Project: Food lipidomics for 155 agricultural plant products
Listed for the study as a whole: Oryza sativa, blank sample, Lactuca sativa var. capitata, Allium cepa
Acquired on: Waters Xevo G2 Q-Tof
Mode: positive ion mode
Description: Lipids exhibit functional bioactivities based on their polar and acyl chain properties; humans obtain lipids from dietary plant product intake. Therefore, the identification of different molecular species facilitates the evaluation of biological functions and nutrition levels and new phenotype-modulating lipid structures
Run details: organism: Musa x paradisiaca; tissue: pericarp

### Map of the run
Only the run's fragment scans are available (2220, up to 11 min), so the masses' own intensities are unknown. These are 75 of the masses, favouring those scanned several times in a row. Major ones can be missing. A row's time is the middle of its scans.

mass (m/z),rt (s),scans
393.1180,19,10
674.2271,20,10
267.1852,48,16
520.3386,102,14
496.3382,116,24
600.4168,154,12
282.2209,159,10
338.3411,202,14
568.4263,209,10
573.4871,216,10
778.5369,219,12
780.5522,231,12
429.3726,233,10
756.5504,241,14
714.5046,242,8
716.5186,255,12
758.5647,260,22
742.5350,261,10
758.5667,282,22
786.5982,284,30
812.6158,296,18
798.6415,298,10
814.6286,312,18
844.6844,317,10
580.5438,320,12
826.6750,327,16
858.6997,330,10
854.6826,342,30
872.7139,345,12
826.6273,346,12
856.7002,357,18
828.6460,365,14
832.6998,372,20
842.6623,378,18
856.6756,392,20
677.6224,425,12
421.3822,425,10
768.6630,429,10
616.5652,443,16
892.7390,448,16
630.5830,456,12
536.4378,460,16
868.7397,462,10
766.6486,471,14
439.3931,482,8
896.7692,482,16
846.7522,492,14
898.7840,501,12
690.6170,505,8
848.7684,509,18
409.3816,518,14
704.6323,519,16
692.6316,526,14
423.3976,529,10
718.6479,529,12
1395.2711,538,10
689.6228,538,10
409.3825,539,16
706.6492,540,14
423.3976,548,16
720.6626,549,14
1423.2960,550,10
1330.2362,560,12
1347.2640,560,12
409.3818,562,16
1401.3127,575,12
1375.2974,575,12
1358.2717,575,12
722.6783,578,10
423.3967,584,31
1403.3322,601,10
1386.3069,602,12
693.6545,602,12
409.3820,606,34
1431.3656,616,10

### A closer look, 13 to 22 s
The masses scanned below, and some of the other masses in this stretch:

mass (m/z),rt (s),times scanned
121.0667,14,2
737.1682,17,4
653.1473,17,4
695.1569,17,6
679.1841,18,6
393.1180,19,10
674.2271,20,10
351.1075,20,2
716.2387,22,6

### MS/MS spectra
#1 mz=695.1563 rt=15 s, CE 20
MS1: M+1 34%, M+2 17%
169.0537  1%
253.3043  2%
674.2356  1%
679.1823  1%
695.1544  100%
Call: Ion formula C29H36KO17+; adduct and structure open. This ion alone may not settle the call.

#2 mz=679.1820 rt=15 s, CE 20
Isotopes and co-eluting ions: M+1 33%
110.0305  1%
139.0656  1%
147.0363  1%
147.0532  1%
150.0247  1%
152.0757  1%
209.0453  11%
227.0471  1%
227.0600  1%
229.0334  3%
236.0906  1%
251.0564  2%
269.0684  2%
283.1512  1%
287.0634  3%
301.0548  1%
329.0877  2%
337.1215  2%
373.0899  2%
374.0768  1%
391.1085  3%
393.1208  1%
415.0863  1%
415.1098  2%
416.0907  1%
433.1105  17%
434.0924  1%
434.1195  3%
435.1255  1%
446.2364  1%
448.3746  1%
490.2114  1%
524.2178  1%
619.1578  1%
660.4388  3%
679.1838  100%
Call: Tentative composition C29H36NaO17+.
Assigned peaks: 679.1838 = precursor; 415.1098 = C14H23O14+; 393.1208 = C19H21O9+; 391.1085 = C12H23O14+; 329.0877 = C14H17O9+; 251.0564 = C12H11O6+; 227.0471 = C15H8NaO+; 209.0453 = C10H9O5+

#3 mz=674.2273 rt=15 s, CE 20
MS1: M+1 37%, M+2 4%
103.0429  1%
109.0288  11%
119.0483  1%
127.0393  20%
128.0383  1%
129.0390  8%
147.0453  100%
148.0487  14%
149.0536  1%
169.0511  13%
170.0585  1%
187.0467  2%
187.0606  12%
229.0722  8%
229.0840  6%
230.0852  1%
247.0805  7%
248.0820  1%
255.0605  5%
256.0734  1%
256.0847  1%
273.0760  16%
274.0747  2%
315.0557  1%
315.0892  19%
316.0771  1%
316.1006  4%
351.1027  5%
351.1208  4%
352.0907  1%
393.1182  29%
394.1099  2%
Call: Ion formula C29H40NO17+; adduct and structure open. Class: Carboxylic acids and derivatives.
Assigned peaks: 393.1182 = C19H21O9+; 351.1208 = C21H19O5+; 351.1027 = C24H15O3+; 315.0892 = C20H13NO3+•; 273.0760 = C15H13O5+; 247.0805 = C10H15O7+; 229.0722 = C10H13O6+; 187.0606 = C8H11O5+; 169.0511 = C11H7NO+•; 127.0393 = C6H7O3+; 109.0288 = C6H5O2+

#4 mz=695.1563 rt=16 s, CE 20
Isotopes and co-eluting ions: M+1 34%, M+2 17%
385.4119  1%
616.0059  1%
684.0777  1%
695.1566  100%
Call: Ion formula C29H36KO17+; adduct and structure open. This ion alone may not settle the call.

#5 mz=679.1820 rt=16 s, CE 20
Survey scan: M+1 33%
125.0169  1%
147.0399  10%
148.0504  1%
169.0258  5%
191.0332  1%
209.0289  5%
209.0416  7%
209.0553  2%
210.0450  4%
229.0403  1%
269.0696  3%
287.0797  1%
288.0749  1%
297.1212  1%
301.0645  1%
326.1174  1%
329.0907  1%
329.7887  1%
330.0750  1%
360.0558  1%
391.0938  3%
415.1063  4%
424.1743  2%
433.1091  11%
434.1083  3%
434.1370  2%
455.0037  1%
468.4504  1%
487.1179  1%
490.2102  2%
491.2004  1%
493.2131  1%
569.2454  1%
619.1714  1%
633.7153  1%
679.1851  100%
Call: C29H36NaO17+; most likely C29H36O17 as [M+Na]+. No structure assigned. Class: Carboxylic acids and derivatives.
Structure candidates for C29H36O17 [M+Na]+, most likely first: 9% 1,6,2',6'-O-Tetraacetyl-3-O-trans-p-coumaroylsucrose, CC(=O)OCC1OC(OC2(COC(C)=O)OC(COC(C)=O)C(O)C2OC(=O)C=Cc2ccc(O)cc2)C(OC(C)=O)C(O)C1O; 4% CC(=O)OCC1OC(OC2(COC(C)=O)OC(COC(C)=O)C(O)C2OC(=O)C=Cc2ccc(O)cc2)C(O)C(OC(C)=O)C1O (in silico); 4% CC(=O)OCC1OC(CO)(OC2OC(COC(C)=O)C(OC(C)=O)C(O)C2OC(C)=O)C(OC(=O)C=Cc2ccc(O)cc2)C1O; 83% not listed
Assigned peaks: 679.1851 = precursor; 487.1179 = C22H24NaO11+; 455.0037 = C15H12NaO15+; 434.1083 = C17H22O13+•; 433.1091 = C19H22NaO10+; 424.1743 = C21H28O9+•; 288.0749 = C17H13NaO3+•; 209.0416 = C8H10NaO5+; 209.0289 = C6H9O8+; 191.0332 = C10H7O4+; 169.0258 = C9H6NaO2+

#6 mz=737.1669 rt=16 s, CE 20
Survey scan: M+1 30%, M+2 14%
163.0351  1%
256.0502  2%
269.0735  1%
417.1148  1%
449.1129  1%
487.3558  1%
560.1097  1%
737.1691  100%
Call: [M+K]+ of C31H38O18; a weak lead is CC(=O)OCC1OC(OC2(COC(C)=O)OC(CO)C(OC(C)=O)C2OC(=O)C=Cc2ccc(O)cc2)C(O)C(OC(C)=O)C1OC(C)=O or something close to it. Class: Carboxylic acids and derivatives. This ion alone may not settle the call.
Assigned peaks: 737.1691 = precursor; 560.1097 = C28H25KO10+•; 449.1129 = C14H25O16+; 417.1148 = C16H26KO10+; 269.0735 = C18H14K+

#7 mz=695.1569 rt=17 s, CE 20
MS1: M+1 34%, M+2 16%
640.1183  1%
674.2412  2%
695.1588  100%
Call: Appears at about the same time as scan 5, and together they fit one molecule, C29H36O17, as [M+Na]+ there and [M+K]+ here. So this ion is probably C29H36KO17+.

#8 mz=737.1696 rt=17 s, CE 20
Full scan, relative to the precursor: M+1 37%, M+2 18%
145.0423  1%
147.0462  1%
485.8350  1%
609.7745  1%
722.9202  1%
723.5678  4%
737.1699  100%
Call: Ion formula C31H38KO18+; adduct and structure open. This ion alone may not settle the call.

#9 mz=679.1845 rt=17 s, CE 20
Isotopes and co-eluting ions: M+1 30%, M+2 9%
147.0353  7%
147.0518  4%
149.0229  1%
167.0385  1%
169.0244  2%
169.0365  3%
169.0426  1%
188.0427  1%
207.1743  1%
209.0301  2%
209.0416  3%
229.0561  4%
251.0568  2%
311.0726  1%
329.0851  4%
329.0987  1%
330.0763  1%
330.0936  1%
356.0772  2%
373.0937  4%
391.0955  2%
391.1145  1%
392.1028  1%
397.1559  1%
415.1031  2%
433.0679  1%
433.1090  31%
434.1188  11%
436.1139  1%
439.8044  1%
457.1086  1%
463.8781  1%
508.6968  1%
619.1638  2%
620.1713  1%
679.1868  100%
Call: [M+Na]+ of C29H36O17; a weak lead is CC(=O)OCC1OC(OC2(COC(C)=O)OC(CO)C(O)C2OC(=O)C=Cc2ccc(O)cc2)C(O)C(OC(C)=O)C1OC(C)=O or something close to it. Class: Carboxylic acids and derivatives. This ion alone may not settle the call.
Assigned peaks: 679.1868 = precursor; 619.1638 = C27H32NaO15+ (C2H4O2 lost); 457.1086 = C21H22NaO10+; 433.1090 = C19H22NaO10+; 391.1145 = C21H20NaO6+; 251.0568 = C12H11O6+; 229.0561 = C6H13O9+; 209.0416 = C8H10NaO5+; 209.0301 = C6H9O8+

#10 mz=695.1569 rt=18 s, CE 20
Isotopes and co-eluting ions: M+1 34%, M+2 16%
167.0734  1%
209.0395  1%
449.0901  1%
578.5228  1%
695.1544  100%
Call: Comes out with scan 9, and the two masses fit one molecule, C29H36O17, as [M+Na]+ there and [M+K]+ here. [M+K]+ of C29H36O17; a weak lead is CC(=O)OCC1OC(OC2(COC(C)=O)OC(CO)C(O)C2OC(=O)C=Cc2ccc(O)cc2)C(O)C(OC(C)=O)C1OC(C)=O or something close to it. Class: Carboxylic acids and derivatives. This ion alone may not settle the call.

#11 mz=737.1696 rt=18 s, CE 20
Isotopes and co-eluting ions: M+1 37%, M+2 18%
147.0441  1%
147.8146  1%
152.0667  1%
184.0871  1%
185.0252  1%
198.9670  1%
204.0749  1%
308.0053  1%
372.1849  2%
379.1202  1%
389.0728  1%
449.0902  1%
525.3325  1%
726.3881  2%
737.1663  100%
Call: Ion formula C31H38KO18+; adduct and structure open. This ion alone may not settle the call.

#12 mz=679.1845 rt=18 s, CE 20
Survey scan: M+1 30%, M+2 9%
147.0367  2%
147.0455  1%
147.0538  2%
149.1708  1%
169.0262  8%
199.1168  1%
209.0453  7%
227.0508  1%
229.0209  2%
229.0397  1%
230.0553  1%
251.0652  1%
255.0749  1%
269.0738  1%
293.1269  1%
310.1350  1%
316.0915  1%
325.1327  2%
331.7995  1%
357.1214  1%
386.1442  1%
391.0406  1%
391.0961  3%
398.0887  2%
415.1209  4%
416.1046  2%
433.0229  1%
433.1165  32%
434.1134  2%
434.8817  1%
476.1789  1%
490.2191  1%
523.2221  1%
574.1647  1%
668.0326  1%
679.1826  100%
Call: [M+Na]+ of C29H36O17; a weak lead is CC(=O)OCC1OC(OC2(COC(C)=O)OC(CO)C(O)C2OC(=O)C=Cc2ccc(O)cc2)C(O)C(OC(C)=O)C1OC(C)=O or something close to it. Class: Carboxylic acids and derivatives. This ion alone may not settle the call.
Assigned peaks: 679.1826 = precursor; 209.0453 = C10H9O5+; 169.0262 = C9H6NaO2+

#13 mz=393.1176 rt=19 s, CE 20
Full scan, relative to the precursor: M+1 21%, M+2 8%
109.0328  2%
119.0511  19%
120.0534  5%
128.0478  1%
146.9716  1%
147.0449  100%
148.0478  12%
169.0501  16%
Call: Tentative composition C19H21O9+.
Assigned peaks: 169.0501 = C8H9O4+; 147.0449 = C9H7O2+

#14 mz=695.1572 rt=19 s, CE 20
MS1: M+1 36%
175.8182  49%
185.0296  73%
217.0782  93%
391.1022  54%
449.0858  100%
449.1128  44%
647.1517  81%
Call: Appears at about the same time as scan 9, and the two masses fit one molecule, C29H36O17, as [M+Na]+ there and [M+K]+ here. [M+K]+ of C29H36O17; a weak lead is CC(=O)OCC1OC(OC2(COC(C)=O)OC(CO)C(O)C2OC(=O)C=Cc2ccc(O)cc2)C(O)C(OC(C)=O)C1OC(C)=O or something close to it. Class: Carboxylic acids and derivatives. This ion alone may not settle the call.
Assigned peaks: 449.0858 = C19H22KO10+; 185.0296 = C4H9O8+

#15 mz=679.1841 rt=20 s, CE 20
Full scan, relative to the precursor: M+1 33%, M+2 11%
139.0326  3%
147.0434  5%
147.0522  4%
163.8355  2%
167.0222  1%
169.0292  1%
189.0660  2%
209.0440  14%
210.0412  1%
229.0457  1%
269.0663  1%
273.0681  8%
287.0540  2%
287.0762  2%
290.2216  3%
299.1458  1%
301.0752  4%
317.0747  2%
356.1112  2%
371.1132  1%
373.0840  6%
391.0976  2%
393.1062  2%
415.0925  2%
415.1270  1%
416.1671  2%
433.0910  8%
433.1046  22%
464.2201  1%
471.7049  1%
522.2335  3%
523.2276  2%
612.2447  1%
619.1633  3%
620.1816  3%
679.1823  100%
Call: Tentative composition C29H36NaO17+.

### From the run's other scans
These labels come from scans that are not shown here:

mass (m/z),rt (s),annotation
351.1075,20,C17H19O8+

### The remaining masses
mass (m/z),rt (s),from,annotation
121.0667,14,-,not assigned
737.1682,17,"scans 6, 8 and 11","tentatively CC(=O)OCC1OC(OC2(COC(C)=O)OC(CO)C(OC(C)=O)C2OC(=O)C=Cc2ccc(O)cc2)C(O)C(OC(C)=O)C1OC(C)=O or an isomer, C31H38O18 [M+K]+"
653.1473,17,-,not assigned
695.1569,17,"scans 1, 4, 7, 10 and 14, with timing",probably [M+K]+ of the molecule that gives 679.1841 (C29H36O17)
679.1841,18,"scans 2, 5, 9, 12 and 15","tentatively CC(=O)OCC1OC(OC2(COC(C)=O)OC(CO)C(O)C2OC(=O)C=Cc2ccc(O)cc2)C(O)C(OC(C)=O)C1OC(C)=O or an isomer, C29H36O17 [M+Na]+"
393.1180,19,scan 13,tentatively C19H21O9+
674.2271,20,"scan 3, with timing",probably [M+NH4]+ of the molecule that gives 679.1841 (C29H36O17)
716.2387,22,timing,probably [M+NH4]+ of the molecule that gives 737.1682 (C31H38O18)

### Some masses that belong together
- At 17 s, 2 masses probably come from one molecule, tentatively CC(=O)OCC1OC(OC2(COC(C)=O)OC(CO)C(OC(C)=O)C2OC(=O)C=Cc2ccc(O)cc2)C(O)C(OC(C)=O)C1OC(C)=O or an isomer (C31H38O18): 737.1682 [M+K]+ and 716.2387 [M+NH4]+.
- At 18 s, 3 masses probably come from one molecule, tentatively CC(=O)OCC1OC(OC2(COC(C)=O)OC(CO)C(O)C2OC(=O)C=Cc2ccc(O)cc2)C(O)C(OC(C)=O)C1OC(C)=O or an isomer (C29H36O17): 679.1841 [M+Na]+, 674.2271 [M+NH4]+ and 695.1569 [M+K]+.